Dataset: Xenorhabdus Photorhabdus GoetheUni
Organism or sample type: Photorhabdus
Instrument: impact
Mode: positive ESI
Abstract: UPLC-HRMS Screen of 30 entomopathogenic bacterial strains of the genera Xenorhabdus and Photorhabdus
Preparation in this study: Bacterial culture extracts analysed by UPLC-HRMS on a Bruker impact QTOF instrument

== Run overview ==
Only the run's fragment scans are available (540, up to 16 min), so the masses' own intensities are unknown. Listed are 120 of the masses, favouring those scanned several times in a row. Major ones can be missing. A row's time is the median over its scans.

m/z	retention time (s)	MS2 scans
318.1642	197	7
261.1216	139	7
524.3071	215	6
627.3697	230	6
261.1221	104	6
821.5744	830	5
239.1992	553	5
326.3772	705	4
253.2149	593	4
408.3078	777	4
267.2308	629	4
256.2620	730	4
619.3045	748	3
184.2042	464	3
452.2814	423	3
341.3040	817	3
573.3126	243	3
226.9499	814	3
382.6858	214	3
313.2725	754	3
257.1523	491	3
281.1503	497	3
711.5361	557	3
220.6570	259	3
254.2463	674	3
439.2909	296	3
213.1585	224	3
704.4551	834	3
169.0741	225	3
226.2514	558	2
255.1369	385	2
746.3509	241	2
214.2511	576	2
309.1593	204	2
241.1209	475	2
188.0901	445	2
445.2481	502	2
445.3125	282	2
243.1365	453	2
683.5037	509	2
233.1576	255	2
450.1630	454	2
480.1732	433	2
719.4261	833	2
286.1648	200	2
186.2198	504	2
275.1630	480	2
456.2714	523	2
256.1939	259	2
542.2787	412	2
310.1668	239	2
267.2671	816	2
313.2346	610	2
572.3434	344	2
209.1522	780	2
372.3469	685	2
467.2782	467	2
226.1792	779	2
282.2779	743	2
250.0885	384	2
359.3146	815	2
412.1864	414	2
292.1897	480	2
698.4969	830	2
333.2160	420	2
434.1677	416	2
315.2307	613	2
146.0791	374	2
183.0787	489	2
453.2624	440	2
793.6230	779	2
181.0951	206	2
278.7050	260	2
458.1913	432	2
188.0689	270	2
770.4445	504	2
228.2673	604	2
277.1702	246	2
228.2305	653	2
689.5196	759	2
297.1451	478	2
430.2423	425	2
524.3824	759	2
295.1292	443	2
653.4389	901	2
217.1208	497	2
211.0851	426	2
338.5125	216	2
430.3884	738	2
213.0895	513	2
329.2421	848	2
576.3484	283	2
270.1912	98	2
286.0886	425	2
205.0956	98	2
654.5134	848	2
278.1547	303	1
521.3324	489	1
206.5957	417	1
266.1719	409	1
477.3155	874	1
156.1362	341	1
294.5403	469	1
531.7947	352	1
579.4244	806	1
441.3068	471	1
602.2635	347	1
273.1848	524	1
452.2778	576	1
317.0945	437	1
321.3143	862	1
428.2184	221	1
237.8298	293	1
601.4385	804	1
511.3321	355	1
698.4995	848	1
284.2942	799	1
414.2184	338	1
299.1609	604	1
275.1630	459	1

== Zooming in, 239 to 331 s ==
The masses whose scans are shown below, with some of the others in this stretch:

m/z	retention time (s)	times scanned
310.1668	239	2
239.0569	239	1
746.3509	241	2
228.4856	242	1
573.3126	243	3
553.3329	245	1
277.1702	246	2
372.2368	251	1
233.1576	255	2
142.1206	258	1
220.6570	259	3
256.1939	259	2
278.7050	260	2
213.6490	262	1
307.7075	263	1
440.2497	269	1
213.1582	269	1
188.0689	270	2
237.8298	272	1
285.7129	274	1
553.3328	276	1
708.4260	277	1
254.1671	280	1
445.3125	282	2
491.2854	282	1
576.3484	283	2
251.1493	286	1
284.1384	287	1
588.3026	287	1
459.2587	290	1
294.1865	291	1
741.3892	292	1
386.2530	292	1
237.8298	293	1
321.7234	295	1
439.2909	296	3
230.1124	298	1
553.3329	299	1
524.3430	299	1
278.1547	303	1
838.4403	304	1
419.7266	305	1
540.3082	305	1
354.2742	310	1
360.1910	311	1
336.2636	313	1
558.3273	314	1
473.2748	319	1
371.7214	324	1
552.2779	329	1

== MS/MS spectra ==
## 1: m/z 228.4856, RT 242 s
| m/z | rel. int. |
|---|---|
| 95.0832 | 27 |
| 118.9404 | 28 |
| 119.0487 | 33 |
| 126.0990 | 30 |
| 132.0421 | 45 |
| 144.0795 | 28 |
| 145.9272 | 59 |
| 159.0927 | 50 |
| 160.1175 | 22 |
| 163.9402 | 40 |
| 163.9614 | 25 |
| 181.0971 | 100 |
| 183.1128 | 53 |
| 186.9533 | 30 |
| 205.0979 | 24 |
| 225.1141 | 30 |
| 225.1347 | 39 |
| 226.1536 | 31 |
Unknown.

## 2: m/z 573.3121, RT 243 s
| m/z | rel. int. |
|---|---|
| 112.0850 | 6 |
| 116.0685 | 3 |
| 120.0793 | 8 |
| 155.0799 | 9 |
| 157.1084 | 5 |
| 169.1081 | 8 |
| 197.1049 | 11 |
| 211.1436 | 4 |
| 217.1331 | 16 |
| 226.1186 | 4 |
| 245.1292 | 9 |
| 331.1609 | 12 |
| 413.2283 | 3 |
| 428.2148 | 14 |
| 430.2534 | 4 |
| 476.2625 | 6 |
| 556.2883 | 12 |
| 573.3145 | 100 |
C27H41N8O6+; most likely C27H40N8O6 as [M+H]+. No structure assigned. Likely class: Polypeptides.
Fragment ions:
  573.3145: C27H41N8O6+ (precursor)
  556.2883: C27H38N7O6+ loss of NH3
  476.2625: C22H34N7O5+ loss of C5H7NO
  217.1331: C13H17N2O+
  211.1436: C11H19N2O2+
  197.1049: C13H13N2+
  155.0799: C7H11N2O2+
  120.0793: C8H10N+
  112.0850: C5H10N3+

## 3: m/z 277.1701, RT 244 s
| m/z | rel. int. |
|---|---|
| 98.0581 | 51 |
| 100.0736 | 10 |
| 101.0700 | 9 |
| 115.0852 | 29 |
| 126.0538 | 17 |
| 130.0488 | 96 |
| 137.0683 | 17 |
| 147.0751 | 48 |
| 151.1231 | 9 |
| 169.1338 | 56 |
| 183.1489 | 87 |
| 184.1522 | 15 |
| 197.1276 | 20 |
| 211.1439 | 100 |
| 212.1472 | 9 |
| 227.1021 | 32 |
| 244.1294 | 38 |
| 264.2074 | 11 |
Small ions: 169.1338 C9H17N2O+, 151.1231 C9H15N2+, 115.0852 C5H11N2O+, 101.0700 C4H9N2O+.

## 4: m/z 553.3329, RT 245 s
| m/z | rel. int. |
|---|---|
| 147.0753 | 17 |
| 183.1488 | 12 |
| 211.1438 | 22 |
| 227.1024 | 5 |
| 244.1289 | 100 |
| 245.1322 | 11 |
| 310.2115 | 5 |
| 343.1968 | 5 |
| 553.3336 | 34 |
[M+H]+ of C26H44N6O7; a weak lead is CC(C)CC(N)C(=O)N1CCCC1C(=O)NC(C(=O)N1CCCC1C(=O)NC(CCC(N)=O)C(=O)O)C(C)C or something close to it.
Fragment ions:
  553.3336: C26H45N6O7+ (precursor)
  183.1488: C10H19N2O+
  147.0753: C5H11N2O3+

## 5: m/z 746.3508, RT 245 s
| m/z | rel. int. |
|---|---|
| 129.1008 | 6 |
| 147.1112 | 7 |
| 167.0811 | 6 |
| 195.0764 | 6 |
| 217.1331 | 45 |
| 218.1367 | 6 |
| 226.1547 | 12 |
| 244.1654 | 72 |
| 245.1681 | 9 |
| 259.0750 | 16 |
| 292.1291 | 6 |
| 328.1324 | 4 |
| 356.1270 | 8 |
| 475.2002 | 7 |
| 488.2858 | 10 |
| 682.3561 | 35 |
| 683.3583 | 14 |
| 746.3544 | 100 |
C35H52N7O9S+; most likely C35H51N7O9S as [M+H]+. No structure assigned. Likely class: Polypeptides.
Fragment ions:
  746.3544: C35H52N7O9S+ (precursor)
  167.0811: C8H11N2O2+
  147.1112: C6H15N2O2+
  129.1008: C6H13N2O+
Ranked candidates for C35H51N7O9S [M+H]+:
  CS(=O)CCC(NC(=O)C1CCC(=O)N1)C(=O)N1CCCC1C(=O)NC(Cc1ccccc1)C(=O)N1CCCC1C(=O)NC(CCCCN)C(=O)O (in silico), p=20%
  not listed, p=80%

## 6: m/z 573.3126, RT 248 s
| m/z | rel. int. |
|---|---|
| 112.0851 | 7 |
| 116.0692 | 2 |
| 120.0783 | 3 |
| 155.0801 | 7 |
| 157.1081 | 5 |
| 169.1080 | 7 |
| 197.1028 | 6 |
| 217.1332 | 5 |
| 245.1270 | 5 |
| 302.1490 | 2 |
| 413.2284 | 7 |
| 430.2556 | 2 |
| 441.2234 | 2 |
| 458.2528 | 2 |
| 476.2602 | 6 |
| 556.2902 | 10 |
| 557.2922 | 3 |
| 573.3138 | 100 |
The ion is C27H41N8O6+. Likely class: Polypeptides.
Fragment ions:
  573.3138: C27H41N8O6+ (precursor)
  476.2602: C22H34N7O5+ loss of C5H7NO
  217.1332: C13H17N2O+
  155.0801: C7H11N2O2+
  120.0783: C8H10N+
  116.0692: C5H10NO2+
  112.0851: C5H10N3+

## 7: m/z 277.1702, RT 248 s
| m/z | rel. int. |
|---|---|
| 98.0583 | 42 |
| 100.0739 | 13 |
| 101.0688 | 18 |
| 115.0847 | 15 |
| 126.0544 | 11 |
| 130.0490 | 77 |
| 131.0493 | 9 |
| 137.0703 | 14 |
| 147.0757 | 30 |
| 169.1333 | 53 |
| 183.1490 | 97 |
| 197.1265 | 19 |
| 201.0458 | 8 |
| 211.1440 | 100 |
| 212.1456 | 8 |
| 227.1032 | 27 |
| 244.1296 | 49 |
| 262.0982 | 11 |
Small ions: 115.0847 C5H11N2O+, 101.0688 C4H9N2O+.

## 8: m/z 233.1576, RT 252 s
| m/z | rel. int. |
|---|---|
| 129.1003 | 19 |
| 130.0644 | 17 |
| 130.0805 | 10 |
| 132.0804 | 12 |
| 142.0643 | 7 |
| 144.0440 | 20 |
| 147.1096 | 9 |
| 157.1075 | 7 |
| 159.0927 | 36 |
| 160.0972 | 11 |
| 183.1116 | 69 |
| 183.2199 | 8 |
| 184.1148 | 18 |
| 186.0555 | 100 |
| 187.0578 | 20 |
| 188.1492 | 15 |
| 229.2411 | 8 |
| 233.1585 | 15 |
Small ions: 147.1096 C6H15N2O2+.

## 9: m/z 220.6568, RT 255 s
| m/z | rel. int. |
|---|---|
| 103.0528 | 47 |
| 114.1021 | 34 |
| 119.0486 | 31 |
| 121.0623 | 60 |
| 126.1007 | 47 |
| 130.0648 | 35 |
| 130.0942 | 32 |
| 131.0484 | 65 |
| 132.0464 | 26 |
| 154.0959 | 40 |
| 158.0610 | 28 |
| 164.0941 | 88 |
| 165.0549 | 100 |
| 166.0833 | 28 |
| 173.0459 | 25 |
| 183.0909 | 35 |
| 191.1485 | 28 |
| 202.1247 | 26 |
No annotation.

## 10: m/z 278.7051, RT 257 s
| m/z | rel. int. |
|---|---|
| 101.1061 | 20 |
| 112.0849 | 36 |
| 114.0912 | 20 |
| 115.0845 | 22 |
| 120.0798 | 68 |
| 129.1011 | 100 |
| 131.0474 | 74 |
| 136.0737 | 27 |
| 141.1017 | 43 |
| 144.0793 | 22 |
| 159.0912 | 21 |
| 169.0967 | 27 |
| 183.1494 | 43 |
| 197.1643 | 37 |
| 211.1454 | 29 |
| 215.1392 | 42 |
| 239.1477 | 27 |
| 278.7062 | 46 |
Unknown.

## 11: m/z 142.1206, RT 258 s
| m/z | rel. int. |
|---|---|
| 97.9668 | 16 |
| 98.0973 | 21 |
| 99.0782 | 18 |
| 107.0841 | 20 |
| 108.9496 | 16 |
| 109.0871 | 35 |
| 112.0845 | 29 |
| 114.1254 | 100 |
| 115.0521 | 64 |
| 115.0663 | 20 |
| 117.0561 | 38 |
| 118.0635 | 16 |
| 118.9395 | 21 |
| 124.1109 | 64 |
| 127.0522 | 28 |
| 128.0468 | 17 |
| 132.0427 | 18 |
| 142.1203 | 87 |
Tentative composition C8H16NO+.

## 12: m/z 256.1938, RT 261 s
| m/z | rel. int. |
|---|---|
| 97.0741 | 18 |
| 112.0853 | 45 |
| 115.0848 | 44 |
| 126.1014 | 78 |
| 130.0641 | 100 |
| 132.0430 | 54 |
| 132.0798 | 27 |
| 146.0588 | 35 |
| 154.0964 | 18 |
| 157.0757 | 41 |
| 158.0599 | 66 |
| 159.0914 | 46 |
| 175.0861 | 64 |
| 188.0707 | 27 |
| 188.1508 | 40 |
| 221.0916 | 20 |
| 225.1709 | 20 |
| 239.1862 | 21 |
No annotation.

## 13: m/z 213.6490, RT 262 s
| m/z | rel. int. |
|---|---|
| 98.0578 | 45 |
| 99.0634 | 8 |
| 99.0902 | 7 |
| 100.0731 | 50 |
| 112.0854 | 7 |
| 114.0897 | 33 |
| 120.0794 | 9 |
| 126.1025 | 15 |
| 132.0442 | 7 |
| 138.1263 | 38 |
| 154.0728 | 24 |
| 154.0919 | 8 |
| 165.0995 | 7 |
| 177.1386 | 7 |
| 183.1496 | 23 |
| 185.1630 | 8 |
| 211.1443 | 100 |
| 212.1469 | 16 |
No confident match or formula.

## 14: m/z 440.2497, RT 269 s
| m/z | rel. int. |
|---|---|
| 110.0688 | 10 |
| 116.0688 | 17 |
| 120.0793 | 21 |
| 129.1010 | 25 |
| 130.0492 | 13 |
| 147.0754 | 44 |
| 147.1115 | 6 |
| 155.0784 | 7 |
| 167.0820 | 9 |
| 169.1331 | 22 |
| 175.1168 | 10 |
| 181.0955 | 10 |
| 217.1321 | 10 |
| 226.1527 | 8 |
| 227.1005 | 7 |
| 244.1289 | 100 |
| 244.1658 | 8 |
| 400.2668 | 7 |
C20H34N5O6+; most likely C20H33N5O6 as [M+H]+. No structure assigned. Likely class: Polypeptides.
Fragment ions:
  227.1005: C10H15N2O4+
  226.1527: C11H20N3O2+
  217.1321: C13H17N2O+
  181.0955: C9H13N2O2+
  175.1168: C6H15N4O2+
  169.1331: C9H17N2O+
  147.1115: C6H15N2O2+
  147.0754: C5H11N2O3+
  130.0492: C5H8NO3+
  129.1010: C6H13N2O+
  120.0793: C8H10N+
  116.0688: C5H10NO2+
  110.0688: C5H8N3+
Ranked candidates for C20H33N5O6 [M+H]+:
  CC(C)C(NC(=O)C1CCCN1)C(=O)N1CCCC1C(=O)NC(CCC(N)=O)C(=O)O (in silico), p=21%
  not listed, p=79%

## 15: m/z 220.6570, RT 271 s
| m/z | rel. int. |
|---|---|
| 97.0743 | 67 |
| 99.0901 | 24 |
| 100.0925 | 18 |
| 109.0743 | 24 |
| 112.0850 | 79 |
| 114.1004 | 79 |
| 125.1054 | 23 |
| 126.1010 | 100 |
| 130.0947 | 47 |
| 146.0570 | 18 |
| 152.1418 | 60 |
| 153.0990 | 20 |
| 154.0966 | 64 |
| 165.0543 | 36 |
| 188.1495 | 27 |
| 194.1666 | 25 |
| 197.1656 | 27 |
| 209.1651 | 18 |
Unassigned.

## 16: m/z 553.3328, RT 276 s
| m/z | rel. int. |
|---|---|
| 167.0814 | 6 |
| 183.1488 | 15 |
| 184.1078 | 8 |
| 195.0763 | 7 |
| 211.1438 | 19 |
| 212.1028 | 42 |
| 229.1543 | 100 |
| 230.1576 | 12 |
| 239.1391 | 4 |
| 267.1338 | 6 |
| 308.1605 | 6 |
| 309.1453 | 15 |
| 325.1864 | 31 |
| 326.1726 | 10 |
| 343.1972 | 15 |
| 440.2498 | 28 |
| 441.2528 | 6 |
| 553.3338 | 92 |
C26H45N6O7+; most likely C26H44N6O7 as [M+H]+. No structure assigned.
Fragment ions:
  553.3338: C26H45N6O7+ (precursor)
  325.1864: C15H25N4O4+
  309.1453: C9H21N6O6+
  308.1605: C15H22N3O4+
  195.0763: C9H11N2O3+
  183.1488: C10H19N2O+
  167.0814: C8H11N2O2+

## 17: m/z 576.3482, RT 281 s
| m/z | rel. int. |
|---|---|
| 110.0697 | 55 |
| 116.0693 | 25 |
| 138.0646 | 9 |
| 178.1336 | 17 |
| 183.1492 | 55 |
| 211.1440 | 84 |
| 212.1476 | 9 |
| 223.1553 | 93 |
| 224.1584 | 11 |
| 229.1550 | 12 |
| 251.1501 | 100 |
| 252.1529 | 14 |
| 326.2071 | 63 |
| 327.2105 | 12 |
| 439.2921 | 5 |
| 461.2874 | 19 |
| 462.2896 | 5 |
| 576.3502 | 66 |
C28H46N7O6+; most likely C28H45N7O6 as [M+H]+. No structure assigned. Likely class: Polypeptides.
Fragment ions:
  576.3502: C28H46N7O6+ (precursor)
  183.1492: C10H19N2O+
  138.0646: C6H8N3O+
  116.0693: C5H10NO2+
  110.0697: C5H8N3+
Ranked candidates for C28H45N7O6 [M+H]+:
  CC(C)CC(NC(=O)C1CCCN1C(=O)C(CC(C)C)NC(=O)C(N)Cc1cnc[nH]1)C(=O)N1CCCC1C(=O)O, p=13%
  CCC(C)C(NC(=O)C1CCCN1C(=O)C(NC(=O)C(N)Cc1cnc[nH]1)C(C)CC)C(=O)N1CCCC1C(=O)O (in silico), p=4%
  CCC(C)C(NC(=O)C(N)Cc1cnc[nH]1)C(=O)N1CCCC1C(=O)NC(CC(C)C)C(=O)N1CCCC1C(=O)O (in silico), p=3%
  not listed, p=80%

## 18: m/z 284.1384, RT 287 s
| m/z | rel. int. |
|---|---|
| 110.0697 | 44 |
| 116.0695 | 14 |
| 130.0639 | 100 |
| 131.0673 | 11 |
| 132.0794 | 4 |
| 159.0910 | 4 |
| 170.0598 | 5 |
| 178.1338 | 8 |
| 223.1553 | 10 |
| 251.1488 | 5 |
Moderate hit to cyclo(L-Trp-L-Pro), O=C1NC(Cc2c[nH]c3ccccc23)C(=O)N2CCCC12; C16H17N3O2 as [M+H]+. The formula is firmer than the structure. Belongs to Carboxylic acids and derivatives.
Fragment ions:
  170.0598: C11H8NO+
  159.0910: C10H11N2+
  132.0794: C9H10N+
  130.0639: C9H8N+

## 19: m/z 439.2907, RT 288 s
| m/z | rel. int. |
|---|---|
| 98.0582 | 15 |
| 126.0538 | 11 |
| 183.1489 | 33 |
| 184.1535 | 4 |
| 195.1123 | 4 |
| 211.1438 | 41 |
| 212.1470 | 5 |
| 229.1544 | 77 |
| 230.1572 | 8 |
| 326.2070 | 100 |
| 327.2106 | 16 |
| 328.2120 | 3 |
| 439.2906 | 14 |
C22H39N4O5+; most likely C22H38N4O5 as [M+H]+. No structure assigned. Likely class: Polypeptides.
Fragment ions:
  439.2906: C22H39N4O5+ (precursor)
  195.1123: C10H15N2O2+
  183.1489: C10H19N2O+
  126.0538: C6H8NO2+
  98.0582: C5H8NO+
Ranked candidates for C22H38N4O5 [M+H]+:
  CC(C)CC(N)C(=O)N1CCCC1C(=O)N1CCCC1C(=O)NC(CC(C)C)C(=O)O, p=9%
  CCC(C)C(N)C(=O)N1CCCC1C(=O)N1CCCC1C(=O)NC(CC(C)C)C(=O)O (in silico), p=7%
  CCC(C)C(NC(=O)C1CCCN1C(=O)C1CCCN1C(=O)C(N)CC(C)C)C(=O)O (in silico), p=4%
  CCC(C)C(N)C(=O)N1CCCC1C(=O)N1CCCC1C(=O)NC(C(=O)O)C(C)CC (in silico), p=4%
  not listed, p=76%

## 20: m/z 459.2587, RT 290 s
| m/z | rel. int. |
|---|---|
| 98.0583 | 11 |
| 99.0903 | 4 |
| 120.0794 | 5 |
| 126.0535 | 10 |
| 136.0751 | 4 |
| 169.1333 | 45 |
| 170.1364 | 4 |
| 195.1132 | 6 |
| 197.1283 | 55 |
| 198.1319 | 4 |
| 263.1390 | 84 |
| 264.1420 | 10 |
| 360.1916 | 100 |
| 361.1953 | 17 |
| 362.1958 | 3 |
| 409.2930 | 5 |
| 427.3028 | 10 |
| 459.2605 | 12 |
C24H35N4O5+; most likely C24H34N4O5 as [M+H]+. No structure assigned. Likely class: Polypeptides.
Fragment ions:
  459.2605: C24H35N4O5+ (precursor)
  197.1283: C10H17N2O2+
  169.1333: C9H17N2O+
  136.0751: C8H10NO+
  126.0535: C6H8NO2+
  120.0794: C8H10N+
  99.0903: C5H11N2+
  98.0583: C5H8NO+
Ranked candidates for C24H34N4O5 [M+H]+:
  CC(C)C(N)C(=O)N1CCCC1C(=O)N1CCCC1C(=O)NC(Cc1ccccc1)C(=O)O (in silico), p=23%
  not listed, p=77%

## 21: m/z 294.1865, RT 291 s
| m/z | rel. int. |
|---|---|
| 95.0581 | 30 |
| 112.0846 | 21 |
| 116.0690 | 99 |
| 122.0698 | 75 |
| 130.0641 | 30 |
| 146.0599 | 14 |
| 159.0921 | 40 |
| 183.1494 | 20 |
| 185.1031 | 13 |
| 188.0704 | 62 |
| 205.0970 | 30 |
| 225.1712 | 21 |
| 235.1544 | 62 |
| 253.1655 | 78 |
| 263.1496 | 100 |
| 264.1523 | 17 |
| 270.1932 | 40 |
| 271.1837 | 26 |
Small ions: 116.0690 C5H10NO2+.

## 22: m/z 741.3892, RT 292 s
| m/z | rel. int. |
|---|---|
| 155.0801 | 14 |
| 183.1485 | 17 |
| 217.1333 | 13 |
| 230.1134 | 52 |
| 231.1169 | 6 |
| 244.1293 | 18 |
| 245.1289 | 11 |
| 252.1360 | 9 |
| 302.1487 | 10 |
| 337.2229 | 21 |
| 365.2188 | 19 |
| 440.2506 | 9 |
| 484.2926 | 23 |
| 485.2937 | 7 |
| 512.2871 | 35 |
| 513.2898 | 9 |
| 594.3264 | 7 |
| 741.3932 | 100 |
C36H53N8O9+; most likely C36H52N8O9 as [M+H]+. No structure assigned.
Fragment ions:
  741.3932: C36H53N8O9+ (precursor)
  252.1360: C17H18NO+
  217.1333: C13H17N2O+
  183.1485: C10H19N2O+
  155.0801: C7H11N2O2+
Ranked candidates for C36H52N8O9 [M+H]+:
  CCC(C)C(NC(=O)C1CCCN1C(=O)CNC(=O)C1CCCN1C(=O)C(N)Cc1ccccc1)C(=O)N1CCCC1C(=O)NC(CC(N)=O)C(=O)O, p=48%
  not listed, p=52%

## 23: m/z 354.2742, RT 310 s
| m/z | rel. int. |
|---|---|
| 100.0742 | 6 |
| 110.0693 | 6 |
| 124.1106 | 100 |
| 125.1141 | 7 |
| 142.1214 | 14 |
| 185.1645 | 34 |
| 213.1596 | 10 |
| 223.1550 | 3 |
Candidate ion formulas, none certain: C19H36N3O3+, score 0.46.

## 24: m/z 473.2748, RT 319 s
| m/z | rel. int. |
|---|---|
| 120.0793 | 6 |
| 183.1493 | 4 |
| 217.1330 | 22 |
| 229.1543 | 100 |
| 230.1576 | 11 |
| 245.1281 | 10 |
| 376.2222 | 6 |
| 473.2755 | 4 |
C25H37N4O5+; most likely C25H36N4O5 as [M+H]+. No structure assigned. Likely class: Polypeptides.
Fragment ions:
  473.2755: C25H37N4O5+ (precursor)
  217.1330: C13H17N2O+
  120.0793: C8H10N+
Ranked candidates for C25H36N4O5 [M+H]+:
  CCC(C)C(NC(=O)C1CCCN1C(=O)C(Cc1ccccc1)NC(=O)C1CCCN1)C(=O)O (in silico), p=19%
  CC(C)CC(NC(=O)C1CCCN1C(=O)C(Cc1ccccc1)NC(=O)C1CCCN1)C(=O)O (in silico), p=3%
  not listed, p=78%

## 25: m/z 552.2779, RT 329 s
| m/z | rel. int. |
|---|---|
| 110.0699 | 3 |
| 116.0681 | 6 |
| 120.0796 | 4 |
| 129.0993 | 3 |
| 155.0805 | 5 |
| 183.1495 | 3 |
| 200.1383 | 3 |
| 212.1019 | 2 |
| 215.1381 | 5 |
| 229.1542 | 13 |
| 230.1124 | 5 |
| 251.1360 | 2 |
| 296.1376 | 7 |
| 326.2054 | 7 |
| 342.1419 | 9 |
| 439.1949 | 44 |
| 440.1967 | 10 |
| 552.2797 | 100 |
C27H39N5NaO6+; most likely C27H39N5O6 as [M+Na]+. No structure assigned.
Fragment ions:
  552.2797: C27H39N5NaO6+ (precursor)
  183.1495: C10H19N2O+
  120.0796: C8H10N+
  110.0699: C5H8N3+
Ranked candidates for C27H39N5O6 [M+Na]+:
  CCC(C)C(NC(=O)C1CCCN1C(=O)C(Cc1ccccc1)NC(=O)C1CCCN1C(=O)CN)C(=O)O, p=11%
  CC(C)CC(NC(=O)C1CCCN1C(=O)C(Cc1ccccc1)NC(=O)C1CCCN1C(=O)CN)C(=O)O, p=5%
  not listed, p=84%

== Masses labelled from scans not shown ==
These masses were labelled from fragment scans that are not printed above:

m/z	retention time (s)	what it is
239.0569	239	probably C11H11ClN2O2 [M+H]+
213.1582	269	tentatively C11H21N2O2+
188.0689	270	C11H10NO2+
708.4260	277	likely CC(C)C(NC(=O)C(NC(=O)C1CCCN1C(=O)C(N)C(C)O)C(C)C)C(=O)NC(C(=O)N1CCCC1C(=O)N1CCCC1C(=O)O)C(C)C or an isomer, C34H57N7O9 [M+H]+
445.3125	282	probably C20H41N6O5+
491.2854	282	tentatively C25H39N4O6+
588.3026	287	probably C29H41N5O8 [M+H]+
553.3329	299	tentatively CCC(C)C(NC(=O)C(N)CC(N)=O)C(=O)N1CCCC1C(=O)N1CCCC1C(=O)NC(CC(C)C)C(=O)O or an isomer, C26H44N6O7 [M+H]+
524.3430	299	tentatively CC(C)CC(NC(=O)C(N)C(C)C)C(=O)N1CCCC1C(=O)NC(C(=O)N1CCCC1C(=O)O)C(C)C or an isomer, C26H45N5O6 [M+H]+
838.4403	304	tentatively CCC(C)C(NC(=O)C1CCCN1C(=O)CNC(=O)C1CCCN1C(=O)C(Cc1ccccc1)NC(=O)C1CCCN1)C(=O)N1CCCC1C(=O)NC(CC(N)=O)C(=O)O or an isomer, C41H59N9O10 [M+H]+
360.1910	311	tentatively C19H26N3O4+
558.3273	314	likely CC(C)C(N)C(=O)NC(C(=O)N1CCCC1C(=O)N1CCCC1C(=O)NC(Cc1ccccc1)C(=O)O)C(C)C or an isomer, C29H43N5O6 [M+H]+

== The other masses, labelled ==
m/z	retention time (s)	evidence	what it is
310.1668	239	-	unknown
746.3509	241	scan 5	probably C35H51N7O9S [M+H]+
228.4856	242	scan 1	unknown
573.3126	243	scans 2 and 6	probably C27H40N8O6 [M+H]+
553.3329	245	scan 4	tentatively CC(C)CC(N)C(=O)N1CCCC1C(=O)NC(C(=O)N1CCCC1C(=O)NC(CCC(N)=O)C(=O)O)C(C)C or an isomer, C26H44N6O7 [M+H]+
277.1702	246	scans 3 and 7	unknown
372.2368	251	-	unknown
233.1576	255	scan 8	unknown
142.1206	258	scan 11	tentatively C8H16NO+
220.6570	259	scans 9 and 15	unknown
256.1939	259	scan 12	unknown
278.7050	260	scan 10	unknown
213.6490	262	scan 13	unknown
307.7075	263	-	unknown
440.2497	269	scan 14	probably C20H33N5O6 [M+H]+
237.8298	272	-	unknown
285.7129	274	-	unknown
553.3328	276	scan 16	probably C26H44N6O7 [M+H]+
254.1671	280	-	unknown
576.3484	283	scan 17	probably C28H45N7O6 [M+H]+
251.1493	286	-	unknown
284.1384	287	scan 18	tentatively cyclo(L-Trp-L-Pro) or an isomer, C16H17N3O2 [M+H]+
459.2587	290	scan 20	probably C24H34N4O5 [M+H]+
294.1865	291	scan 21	unknown
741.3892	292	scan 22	probably C36H52N8O9 [M+H]+
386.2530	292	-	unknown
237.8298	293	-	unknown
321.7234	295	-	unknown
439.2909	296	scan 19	probably C22H38N4O5 [M+H]+
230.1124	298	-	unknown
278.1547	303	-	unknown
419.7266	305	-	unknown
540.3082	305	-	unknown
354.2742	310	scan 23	unknown
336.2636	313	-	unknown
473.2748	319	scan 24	probably C25H36N4O5 [M+H]+
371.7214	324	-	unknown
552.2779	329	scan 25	probably C27H39N5O6 [M+Na]+